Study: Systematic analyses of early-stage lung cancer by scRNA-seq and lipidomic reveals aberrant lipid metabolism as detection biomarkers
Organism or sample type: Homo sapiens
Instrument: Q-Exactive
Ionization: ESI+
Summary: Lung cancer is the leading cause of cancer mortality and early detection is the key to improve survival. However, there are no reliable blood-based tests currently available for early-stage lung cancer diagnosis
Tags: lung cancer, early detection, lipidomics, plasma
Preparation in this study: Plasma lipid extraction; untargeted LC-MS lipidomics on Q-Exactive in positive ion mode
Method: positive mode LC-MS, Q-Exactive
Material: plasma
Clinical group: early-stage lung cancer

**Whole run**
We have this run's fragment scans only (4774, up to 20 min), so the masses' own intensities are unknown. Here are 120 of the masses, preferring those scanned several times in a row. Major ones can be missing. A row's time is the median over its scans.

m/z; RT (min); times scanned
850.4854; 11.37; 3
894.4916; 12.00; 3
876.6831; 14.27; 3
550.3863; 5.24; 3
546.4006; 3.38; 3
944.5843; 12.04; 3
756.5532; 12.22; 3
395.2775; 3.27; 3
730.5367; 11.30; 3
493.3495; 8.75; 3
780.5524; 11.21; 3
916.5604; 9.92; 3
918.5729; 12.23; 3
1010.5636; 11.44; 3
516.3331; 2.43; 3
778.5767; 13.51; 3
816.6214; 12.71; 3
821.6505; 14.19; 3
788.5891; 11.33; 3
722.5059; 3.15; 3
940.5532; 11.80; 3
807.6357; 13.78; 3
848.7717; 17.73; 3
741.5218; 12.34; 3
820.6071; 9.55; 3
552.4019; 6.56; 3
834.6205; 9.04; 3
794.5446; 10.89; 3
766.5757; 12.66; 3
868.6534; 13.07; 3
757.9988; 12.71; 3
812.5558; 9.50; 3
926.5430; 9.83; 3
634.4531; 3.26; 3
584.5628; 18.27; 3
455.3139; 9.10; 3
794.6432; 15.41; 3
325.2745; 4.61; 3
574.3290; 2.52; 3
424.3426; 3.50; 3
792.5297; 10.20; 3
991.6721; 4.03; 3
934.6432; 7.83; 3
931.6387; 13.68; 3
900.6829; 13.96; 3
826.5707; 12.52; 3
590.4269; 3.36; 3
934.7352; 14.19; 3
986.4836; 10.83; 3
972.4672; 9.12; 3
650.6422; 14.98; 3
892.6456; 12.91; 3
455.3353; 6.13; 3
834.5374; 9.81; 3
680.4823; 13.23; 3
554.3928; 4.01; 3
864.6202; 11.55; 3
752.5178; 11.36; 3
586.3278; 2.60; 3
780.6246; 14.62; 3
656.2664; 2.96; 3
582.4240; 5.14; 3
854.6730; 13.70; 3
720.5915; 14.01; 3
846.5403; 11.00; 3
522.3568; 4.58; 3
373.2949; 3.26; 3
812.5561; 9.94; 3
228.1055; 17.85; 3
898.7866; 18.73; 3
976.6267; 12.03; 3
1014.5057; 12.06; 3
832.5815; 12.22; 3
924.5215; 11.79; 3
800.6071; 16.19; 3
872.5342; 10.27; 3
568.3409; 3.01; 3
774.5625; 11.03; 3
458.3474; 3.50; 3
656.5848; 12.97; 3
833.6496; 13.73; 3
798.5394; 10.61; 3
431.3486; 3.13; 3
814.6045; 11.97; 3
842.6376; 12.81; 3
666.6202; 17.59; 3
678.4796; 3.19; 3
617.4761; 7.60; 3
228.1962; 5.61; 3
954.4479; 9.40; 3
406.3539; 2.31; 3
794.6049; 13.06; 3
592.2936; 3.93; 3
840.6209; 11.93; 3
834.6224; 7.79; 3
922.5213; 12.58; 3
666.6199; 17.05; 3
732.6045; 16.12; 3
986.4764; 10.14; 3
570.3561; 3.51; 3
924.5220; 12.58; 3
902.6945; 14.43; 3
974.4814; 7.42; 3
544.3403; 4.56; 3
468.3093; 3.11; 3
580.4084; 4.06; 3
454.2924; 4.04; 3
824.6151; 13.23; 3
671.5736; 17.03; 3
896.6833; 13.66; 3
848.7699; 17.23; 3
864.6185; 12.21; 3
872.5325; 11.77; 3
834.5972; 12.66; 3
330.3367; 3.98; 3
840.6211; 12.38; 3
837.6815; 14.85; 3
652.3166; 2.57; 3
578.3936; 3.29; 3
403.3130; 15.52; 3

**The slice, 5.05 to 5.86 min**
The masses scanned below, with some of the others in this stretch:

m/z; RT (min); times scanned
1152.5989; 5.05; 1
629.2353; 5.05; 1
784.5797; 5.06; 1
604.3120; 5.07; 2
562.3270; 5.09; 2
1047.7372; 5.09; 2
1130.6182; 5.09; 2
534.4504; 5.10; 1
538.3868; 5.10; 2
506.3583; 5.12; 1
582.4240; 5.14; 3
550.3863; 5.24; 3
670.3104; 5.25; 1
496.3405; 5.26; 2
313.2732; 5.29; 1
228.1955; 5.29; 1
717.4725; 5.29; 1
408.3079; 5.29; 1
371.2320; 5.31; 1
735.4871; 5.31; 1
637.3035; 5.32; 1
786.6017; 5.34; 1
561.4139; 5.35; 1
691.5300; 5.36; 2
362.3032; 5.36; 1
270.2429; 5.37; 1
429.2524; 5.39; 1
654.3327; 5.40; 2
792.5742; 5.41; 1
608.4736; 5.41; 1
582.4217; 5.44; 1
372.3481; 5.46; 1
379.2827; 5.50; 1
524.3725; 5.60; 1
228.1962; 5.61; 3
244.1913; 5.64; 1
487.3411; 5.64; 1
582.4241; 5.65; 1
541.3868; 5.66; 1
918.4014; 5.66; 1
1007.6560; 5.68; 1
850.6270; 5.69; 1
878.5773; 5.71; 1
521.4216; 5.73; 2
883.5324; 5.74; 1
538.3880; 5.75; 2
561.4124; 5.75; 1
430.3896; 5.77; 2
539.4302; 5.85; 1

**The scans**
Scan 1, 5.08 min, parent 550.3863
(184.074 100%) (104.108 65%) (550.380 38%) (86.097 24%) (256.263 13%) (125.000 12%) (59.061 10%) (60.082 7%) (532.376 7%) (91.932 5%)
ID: lysophosphatidylcholine; LPC 20:1; C28H56NO7P; [M+H]+.
Peak assignments: 532.376: C28H55NO6P+ (H2O lost); 256.263: C16H34NO+; 125.000: C2H6O4P+; 104.108: C5H14NO+; 86.097: C5H12N+; 60.082: C3H10N+

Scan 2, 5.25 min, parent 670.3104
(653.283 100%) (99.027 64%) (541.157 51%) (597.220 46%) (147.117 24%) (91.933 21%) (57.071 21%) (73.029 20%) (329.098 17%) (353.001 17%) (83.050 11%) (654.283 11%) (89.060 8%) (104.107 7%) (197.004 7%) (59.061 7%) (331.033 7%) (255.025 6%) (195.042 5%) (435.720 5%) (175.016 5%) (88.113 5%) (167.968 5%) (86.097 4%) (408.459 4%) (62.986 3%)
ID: Fragments with one fitting formula: 147.117 C11H15+, 104.107 C5H14NO+, 89.060 C4H9O2+, 88.113 C5H14N+, 73.029 C3H5O2+, 59.061 C2H7N2+, 57.071 C4H9+. Ranked ion formulas (unconfirmed): C36H43F3N3O6+, score 0.45.

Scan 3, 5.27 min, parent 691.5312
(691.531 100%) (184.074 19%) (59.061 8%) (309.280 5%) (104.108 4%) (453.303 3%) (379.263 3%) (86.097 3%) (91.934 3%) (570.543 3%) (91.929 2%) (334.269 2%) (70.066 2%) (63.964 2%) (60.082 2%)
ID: Fragments with one fitting formula: 104.108 C5H14NO+, 86.097 C5H12N+, 70.066 C4H8N+, 60.082 C3H10N+, 59.061 C2H7N2+. Possible markers: 104.108 (choline).

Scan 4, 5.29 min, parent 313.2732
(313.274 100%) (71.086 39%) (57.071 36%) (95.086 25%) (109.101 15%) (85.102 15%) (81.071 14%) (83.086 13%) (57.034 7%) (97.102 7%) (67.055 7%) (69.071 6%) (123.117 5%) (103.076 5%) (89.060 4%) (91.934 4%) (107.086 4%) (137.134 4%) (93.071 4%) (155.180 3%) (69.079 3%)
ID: Composition C19H37O3+; not identified further. Likely class: Glycerolipids.
Peak assignments: 313.274: C19H37O3+ (precursor); 155.180: C11H23+; 137.134: C10H17+; 123.117: C9H15+; 109.101: C8H13+; 107.086: C8H11+; 103.076: C5H11O2+; 97.102: C7H13+; 95.086: C7H11+; 93.071: C7H9+; 85.102: C6H13+; 83.086: C6H11+; 81.071: C6H9+; 71.086: C5H11+; 69.071: C5H9+; 67.055: C5H7+; 57.071: C4H9+; 57.034: C3H5O+

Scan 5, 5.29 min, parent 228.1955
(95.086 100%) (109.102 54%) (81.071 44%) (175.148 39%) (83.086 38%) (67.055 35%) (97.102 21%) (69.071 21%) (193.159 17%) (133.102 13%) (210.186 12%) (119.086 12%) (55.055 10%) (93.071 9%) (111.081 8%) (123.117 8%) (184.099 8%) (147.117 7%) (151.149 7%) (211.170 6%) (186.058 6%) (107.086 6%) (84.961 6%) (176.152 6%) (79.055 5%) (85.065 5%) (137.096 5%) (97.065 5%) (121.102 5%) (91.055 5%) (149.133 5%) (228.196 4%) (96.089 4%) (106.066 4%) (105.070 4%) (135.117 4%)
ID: Composition C13H26NO2+; not identified further. Likely class: Fatty Acyls.
Peak assignments: 228.196: C13H26NO2+ (precursor); 211.170: C13H23O2+ (NH3 lost); 210.186: C13H24NO+ (H2O lost); 193.159: C13H21O+ (H2O + NH3 lost); 175.148: C13H19+ (2 H2O + NH3 lost); 151.149: C11H19+ (C2H7NO2 lost); 149.133: C11H17+; 147.117: C11H15+; 133.102: C10H13+; 123.117: C9H15+; 121.102: C9H13+; 119.086: C9H11+; 111.081: C7H11O+; 109.102: C8H13+; 107.086: C8H11+; 106.066: C7H8N+; 105.070: C8H9+; 97.102: C7H13+; 97.065: C6H9O+; 95.086: C7H11+; 93.071: C7H9+; 91.055: C7H7+; 85.065: C5H9O+; 83.086: C6H11+; 81.071: C6H9+; 79.055: C6H7+; 69.071: C5H9+; 67.055: C5H7+; 55.055: C4H7+

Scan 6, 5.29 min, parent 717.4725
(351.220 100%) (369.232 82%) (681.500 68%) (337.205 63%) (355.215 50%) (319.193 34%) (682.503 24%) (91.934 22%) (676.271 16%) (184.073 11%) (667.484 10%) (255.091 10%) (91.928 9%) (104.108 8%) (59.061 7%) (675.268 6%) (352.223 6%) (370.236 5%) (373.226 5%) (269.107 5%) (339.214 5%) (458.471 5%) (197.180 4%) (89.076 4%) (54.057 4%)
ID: Mass differences fit HCl to 681.500. Fragments with one fitting formula: 104.108 C5H14NO+, 59.061 C2H7N2+.

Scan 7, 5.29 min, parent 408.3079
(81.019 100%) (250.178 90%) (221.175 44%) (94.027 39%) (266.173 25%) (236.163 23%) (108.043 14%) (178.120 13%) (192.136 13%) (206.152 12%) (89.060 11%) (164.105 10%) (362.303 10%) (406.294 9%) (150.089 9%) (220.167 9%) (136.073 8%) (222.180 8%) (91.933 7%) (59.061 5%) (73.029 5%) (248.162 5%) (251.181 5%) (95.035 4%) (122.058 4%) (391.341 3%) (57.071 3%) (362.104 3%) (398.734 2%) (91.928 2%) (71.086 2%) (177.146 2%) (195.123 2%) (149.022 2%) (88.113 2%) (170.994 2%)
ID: Fragments with one fitting formula: 89.060 C4H9O2+, 73.029 C3H5O2+, 59.061 C2H7N2+.

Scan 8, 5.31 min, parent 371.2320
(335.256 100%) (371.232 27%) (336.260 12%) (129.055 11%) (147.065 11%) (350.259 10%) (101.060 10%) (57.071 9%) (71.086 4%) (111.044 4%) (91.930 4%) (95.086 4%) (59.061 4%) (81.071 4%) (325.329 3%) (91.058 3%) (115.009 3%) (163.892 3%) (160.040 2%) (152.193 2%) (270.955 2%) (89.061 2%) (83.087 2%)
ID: Likely formula C19H37ClO3 ([M+Na]+, ion C19H37ClNaO3+).
Ranked candidates for C19H37ClO3 [M+Na]+: methyl 9-chloro-10-hydroxyoctadecanoate, CCCCCCCCC(O)C(Cl)CCCCCCCC(=O)OC: 0.11; methyl 10-chloro-9-hydroxyoctadecanoate, CCCCCCCCC(Cl)C(O)CCCCCCCC(=O)OC: 0.09; (3-chloro-2-hydroxypropyl) hexadecanoate, CCCCCCCCCCCCCCCC(=O)OCC(O)CCl: 0.08; methyl 11-chloro-12-hydroxyoctadecanoate, CCCCCCC(O)C(Cl)CCCCCCCCCC(=O)OC: 0.06; methyl 12-chloro-11-hydroxyoctadecanoate, CCCCCCC(Cl)C(O)CCCCCCCCCC(=O)OC: 0.05; none of these: 0.61
Peak assignments: 371.232: C19H37ClNaO3+ (precursor); 335.256: C19H36NaO3+ (HCl lost); 101.060: C5H9O2+; 71.086: C5H11+; 57.071: C4H9+

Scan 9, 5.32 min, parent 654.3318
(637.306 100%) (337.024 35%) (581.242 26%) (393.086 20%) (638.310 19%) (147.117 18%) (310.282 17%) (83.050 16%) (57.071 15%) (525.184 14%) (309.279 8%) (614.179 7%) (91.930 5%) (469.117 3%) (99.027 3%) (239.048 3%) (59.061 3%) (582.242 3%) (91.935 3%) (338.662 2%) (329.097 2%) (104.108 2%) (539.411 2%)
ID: [M+NH4]+ of C33H50O8P2; best candidate, uncertain: CC(C)(C)c1ccc(OP2(=O)OCC3(CO2)COP(=O)(Oc2ccc(C(C)(C)C)cc2C(C)(C)C)OC3)c(C(C)(C)C)c1.
Ranked candidates for C33H50O8P2 [M+NH4]+: CC(C)(C)c1ccc(OP2(=O)OCC3(CO2)COP(=O)(Oc2ccc(C(C)(C)C)cc2C(C)(C)C)OC3)c(C(C)(C)C)c1: 0.61; none of these: 0.39
Peak assignments: 637.306: C33H51O8P2+ (NH3 lost); 581.242: C29H43O8P2+ (C4H11N lost); 525.184: C25H35O8P2+; 393.086: C15H23O8P2+; 309.279: C20H37O2+; 147.117: C11H15+; 83.050: C5H7O+; 57.071: C4H9+

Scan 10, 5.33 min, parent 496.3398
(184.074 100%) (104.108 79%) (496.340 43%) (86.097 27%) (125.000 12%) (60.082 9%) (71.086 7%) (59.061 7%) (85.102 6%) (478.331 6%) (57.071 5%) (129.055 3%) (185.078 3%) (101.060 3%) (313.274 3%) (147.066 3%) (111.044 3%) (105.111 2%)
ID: lysophosphatidylcholine; LPC 16:0; C24H50NO7P; [M+H]+.
Peak assignments: 496.340: C24H51NO7P+ (precursor); 478.331: C24H49NO6P+ (H2O lost); 125.000: C2H6O4P+; 104.108: C5H14NO+; 86.097: C5H12N+; 85.102: C6H13+; 71.086: C5H11+; 60.082: C3H10N+; 57.071: C4H9+

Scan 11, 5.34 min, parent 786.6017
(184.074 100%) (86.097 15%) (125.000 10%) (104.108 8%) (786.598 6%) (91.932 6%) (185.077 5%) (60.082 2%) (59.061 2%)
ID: Level 3: PC 36:2 | C44H84NO8P | [M+H]+.
Peak assignments: 786.598: C44H85NO8P+ (precursor); 125.000: C2H6O4P+; 104.108: C5H14NO+; 86.097: C5H12N+

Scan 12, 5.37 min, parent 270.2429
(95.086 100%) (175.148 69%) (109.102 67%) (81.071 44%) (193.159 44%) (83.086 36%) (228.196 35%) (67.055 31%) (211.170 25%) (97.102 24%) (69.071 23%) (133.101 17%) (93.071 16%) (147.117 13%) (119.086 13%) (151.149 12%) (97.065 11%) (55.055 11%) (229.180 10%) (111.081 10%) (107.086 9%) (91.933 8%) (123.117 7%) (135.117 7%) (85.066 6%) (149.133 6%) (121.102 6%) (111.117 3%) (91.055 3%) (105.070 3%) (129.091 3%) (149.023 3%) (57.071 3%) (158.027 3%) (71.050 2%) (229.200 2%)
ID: Composition C16H32NO2+; not identified further.
Peak assignments: 228.196: C13H26NO2+ (C3H6 lost); 211.170: C13H23O2+ (C3H9N lost); 193.159: C13H21O+; 175.148: C13H19+; 151.149: C11H19+; 147.117: C11H15+; 135.117: C10H15+; 133.101: C10H13+; 123.117: C9H15+; 121.102: C9H13+; 119.086: C9H11+; 111.081: C7H11O+; 109.102: C8H13+; 107.086: C8H11+; 97.102: C7H13+; 97.065: C6H9O+; 95.086: C7H11+; 93.071: C7H9+; 85.066: C5H9O+; 83.086: C6H11+; 81.071: C6H9+; 69.071: C5H9+; 67.055: C5H7+; 55.055: C4H7+

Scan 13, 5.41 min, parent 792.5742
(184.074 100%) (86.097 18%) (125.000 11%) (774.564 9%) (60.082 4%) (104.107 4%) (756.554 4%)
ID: Lipid PC 34:1;O2 (C42H82NO10P, [M+H]+); chains and positions are not fixed.
Peak assignments: 774.564: C42H81NO9P+ (H2O lost); 125.000: C2H6O4P+; 86.097: C5H12N+; 60.082: C3H10N+

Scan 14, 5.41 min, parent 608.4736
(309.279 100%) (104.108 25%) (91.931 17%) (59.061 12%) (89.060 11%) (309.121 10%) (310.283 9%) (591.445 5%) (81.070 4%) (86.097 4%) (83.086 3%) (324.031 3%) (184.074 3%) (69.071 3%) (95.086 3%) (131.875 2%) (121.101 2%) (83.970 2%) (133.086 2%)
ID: Composition C32H66NO9+; not identified further. Likely class: Fatty Acyls.
Peak assignments: 309.279: C20H37O2+; 309.121: C12H21O9+

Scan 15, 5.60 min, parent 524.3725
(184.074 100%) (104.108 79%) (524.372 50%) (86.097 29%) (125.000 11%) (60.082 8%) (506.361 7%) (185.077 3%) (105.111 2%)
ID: lysophosphatidylcholine; LPC 18:0; C26H54NO7P; [M+H]+. Branching and the place of the chain on the backbone are not determined.
Peak assignments: 524.372: C26H55NO7P+ (precursor); 506.361: C26H53NO6P+ (H2O lost); 125.000: C2H6O4P+; 104.108: C5H14NO+; 86.097: C5H12N+; 60.082: C3H10N+

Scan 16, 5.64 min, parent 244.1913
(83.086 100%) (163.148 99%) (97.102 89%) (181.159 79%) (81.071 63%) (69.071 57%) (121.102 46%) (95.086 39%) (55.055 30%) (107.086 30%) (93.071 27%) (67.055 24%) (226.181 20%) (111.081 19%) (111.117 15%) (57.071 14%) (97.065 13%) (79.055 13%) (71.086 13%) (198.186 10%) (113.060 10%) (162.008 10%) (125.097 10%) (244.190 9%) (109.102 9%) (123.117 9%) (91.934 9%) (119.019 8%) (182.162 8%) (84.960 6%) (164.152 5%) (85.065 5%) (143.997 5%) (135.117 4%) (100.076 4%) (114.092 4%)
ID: Likely formula C13H25NO3 ([M+H]+, ion C13H26NO3+). Likely class: Fatty Acyls.
Ranked candidates for C13H25NO3 [M+H]+: 13-amino-13-oxotridecanoic acid, NC(=O)CCCCCCCCCCCC(=O)O (in silico): 0.13; none of these: 0.87
Peak assignments: 244.190: C13H26NO3+ (precursor); 226.181: C13H24NO2+ (H2O lost); 198.186: C12H24NO+ (CH2O2 lost); 181.159: C12H21O+ (CH5NO2 lost); 163.148: C12H19+; 135.117: C10H15+; 125.097: C8H13O+; 123.117: C9H15+; 121.102: C9H13+; 113.060: C6H9O2+; 111.117: C8H15+; 111.081: C7H11O+; 109.102: C8H13+; 107.086: C8H11+; 97.102: C7H13+; 97.065: C6H9O+; 95.086: C7H11+; 93.071: C7H9+; 85.065: C5H9O+; 83.086: C6H11+; 81.071: C6H9+; 79.055: C6H7+; 71.086: C5H11+; 69.071: C5H9+; 67.055: C5H7+; 57.071: C4H9+; 55.055: C4H7+

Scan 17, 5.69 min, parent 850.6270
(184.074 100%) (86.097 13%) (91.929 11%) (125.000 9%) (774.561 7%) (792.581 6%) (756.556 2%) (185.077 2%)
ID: Likely formula C49H88NO8P ([M+H]+, ion C49H89NO8P+). Likely class: Glycerophospholipids.
Peak assignments: 125.000: C2H6O4P+; 86.097: C5H12N+

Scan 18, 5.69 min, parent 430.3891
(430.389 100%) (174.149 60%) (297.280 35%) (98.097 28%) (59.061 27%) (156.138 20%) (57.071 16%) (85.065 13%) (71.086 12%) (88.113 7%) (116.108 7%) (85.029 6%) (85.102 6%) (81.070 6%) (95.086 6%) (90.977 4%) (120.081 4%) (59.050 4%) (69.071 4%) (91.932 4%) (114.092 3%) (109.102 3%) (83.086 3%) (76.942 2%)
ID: Likely formula C25H51NO4 ([M+H]+, ion C25H52NO4+). Likely class: Fatty Acyls.
Ranked candidates for C25H51NO4 [M+H]+: CCCCCCCCCCCCCCCC(=O)OC(C)CN(CC(C)O)CC(C)O (in silico): 0.19; none of these: 0.81
Peak assignments: 430.389: C25H52NO4+ (precursor); 297.280: C19H37O2+; 174.149: C9H20NO2+; 156.138: C9H18NO+; 120.081: C8H10N+; 116.108: C6H14NO+; 114.092: C6H12NO+; 109.102: C8H13+; 98.097: C6H12N+; 95.086: C7H11+; 88.113: C5H14N+; 85.102: C6H13+; 85.065: C5H9O+; 85.029: C4H5O2+; 83.086: C6H11+; 81.070: C6H9+; 71.086: C5H11+; 69.071: C5H9+; 59.050: C3H7O+; 57.071: C4H9+

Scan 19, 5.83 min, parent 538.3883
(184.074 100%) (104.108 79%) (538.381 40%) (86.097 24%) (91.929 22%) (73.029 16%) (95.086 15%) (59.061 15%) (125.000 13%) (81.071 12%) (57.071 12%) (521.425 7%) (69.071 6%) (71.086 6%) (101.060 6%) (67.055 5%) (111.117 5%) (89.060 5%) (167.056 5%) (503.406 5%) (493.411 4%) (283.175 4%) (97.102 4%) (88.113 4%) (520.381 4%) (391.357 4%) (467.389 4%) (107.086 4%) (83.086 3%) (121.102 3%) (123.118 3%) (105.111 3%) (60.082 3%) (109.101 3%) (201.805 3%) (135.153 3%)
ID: LPC 19:0, C27H56NO7P, [M+H]+; lysophosphatidylcholine by its class-specific fragments. Branching and the place of the chain on the backbone are not determined.
Peak assignments: 125.000: C2H6O4P+; 111.117: C8H15+; 104.108: C5H14NO+; 101.060: C5H9O2+; 97.102: C7H13+; 95.086: C7H11+; 86.097: C5H12N+; 81.071: C6H9+; 73.029: C3H5O2+; 71.086: C5H11+; 69.071: C5H9+; 67.055: C5H7+; 57.071: C4H9+

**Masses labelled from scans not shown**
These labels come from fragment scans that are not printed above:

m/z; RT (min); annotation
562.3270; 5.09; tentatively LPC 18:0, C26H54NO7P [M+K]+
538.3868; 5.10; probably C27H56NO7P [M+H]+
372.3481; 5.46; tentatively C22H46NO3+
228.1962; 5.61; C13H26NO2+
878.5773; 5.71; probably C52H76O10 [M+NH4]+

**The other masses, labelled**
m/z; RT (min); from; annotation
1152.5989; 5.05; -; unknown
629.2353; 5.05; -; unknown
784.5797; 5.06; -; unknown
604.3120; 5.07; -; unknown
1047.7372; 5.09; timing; probably [2M+H]+ of the molecule that gives 562.3270 (tentatively LPC 18:0)
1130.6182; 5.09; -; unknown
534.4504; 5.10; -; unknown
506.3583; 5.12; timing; probably [M+H-H2O]+ of the molecule that gives 562.3270 (tentatively LPC 18:0)
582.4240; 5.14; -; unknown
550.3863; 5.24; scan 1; LPC 20:1, C28H56NO7P [M+H]+
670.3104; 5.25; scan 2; unknown
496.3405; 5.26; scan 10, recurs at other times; LPC 16:0, C24H50NO7P [M+H]+ (perhaps background, or a peak's tail)
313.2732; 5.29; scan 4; C19H37O3+
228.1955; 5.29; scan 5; C13H26NO2+
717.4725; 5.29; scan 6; unknown
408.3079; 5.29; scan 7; unknown
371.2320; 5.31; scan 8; probably C19H37ClO3 [M+Na]+
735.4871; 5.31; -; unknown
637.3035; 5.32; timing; probably [M+H]+ of the molecule that gives 654.3327 (C33H50O8P2), usually a lab contaminant
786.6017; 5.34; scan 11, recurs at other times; PC 36:2, C44H84NO8P [M+H]+ (perhaps background, or a peak's tail)
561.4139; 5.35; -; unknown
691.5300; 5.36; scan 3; unknown
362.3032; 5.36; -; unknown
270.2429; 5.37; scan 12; C16H32NO2+
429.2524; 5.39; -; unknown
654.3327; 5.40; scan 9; tentatively CC(C)(C)c1ccc(OP2(=O)OCC3(CO2)COP(=O)(Oc2ccc(C(C)(C)C)cc2C(C)(C)C)OC3)c(C(C)(C)C)c1, C33H50O8P2 [M+NH4]+, usually a lab contaminant
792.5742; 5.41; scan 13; PC 34:1;O2, C42H82NO10P [M+H]+
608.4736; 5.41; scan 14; C32H66NO9+
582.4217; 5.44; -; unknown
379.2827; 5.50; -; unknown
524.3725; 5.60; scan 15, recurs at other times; LPC 18:0, C26H54NO7P [M+H]+ (perhaps background, or a peak's tail)
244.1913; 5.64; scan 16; probably C13H25NO3 [M+H]+
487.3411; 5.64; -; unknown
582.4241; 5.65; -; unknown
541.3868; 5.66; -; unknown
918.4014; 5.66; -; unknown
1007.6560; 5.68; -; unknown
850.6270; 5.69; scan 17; probably C49H88NO8P [M+H]+
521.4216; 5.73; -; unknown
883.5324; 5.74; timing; probably [M+Na]+ of the molecule that gives 878.5773 (C52H76O10)
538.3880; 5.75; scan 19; LPC 19:0, C27H56NO7P [M+H]+
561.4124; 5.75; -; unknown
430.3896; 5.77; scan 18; probably C25H51NO4 [M+H]+
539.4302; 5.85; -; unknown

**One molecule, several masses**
- At 5.09 min, 3 masses probably come from one molecule, tentatively LPC 18:0 (C26H54NO7P): 562.3270 [M+K]+, 506.3583 [M+H-H2O]+ and 1047.7372 [2M+H]+.
- At 5.40 min, 2 masses probably come from one molecule, tentatively CC(C)(C)c1ccc(OP2(=O)OCC3(CO2)COP(=O)(Oc2ccc(C(C)(C)C)cc2C(C)(C)C)OC3)c(C(C)(C)C)c1 (C33H50O8P2), usually a lab contaminant: 654.3327 [M+NH4]+ and 637.3035 [M+H]+.
- At 5.71 min, 2 masses probably come from one molecule, C52H76O10: 878.5773 [M+NH4]+ and 883.5324 [M+Na]+.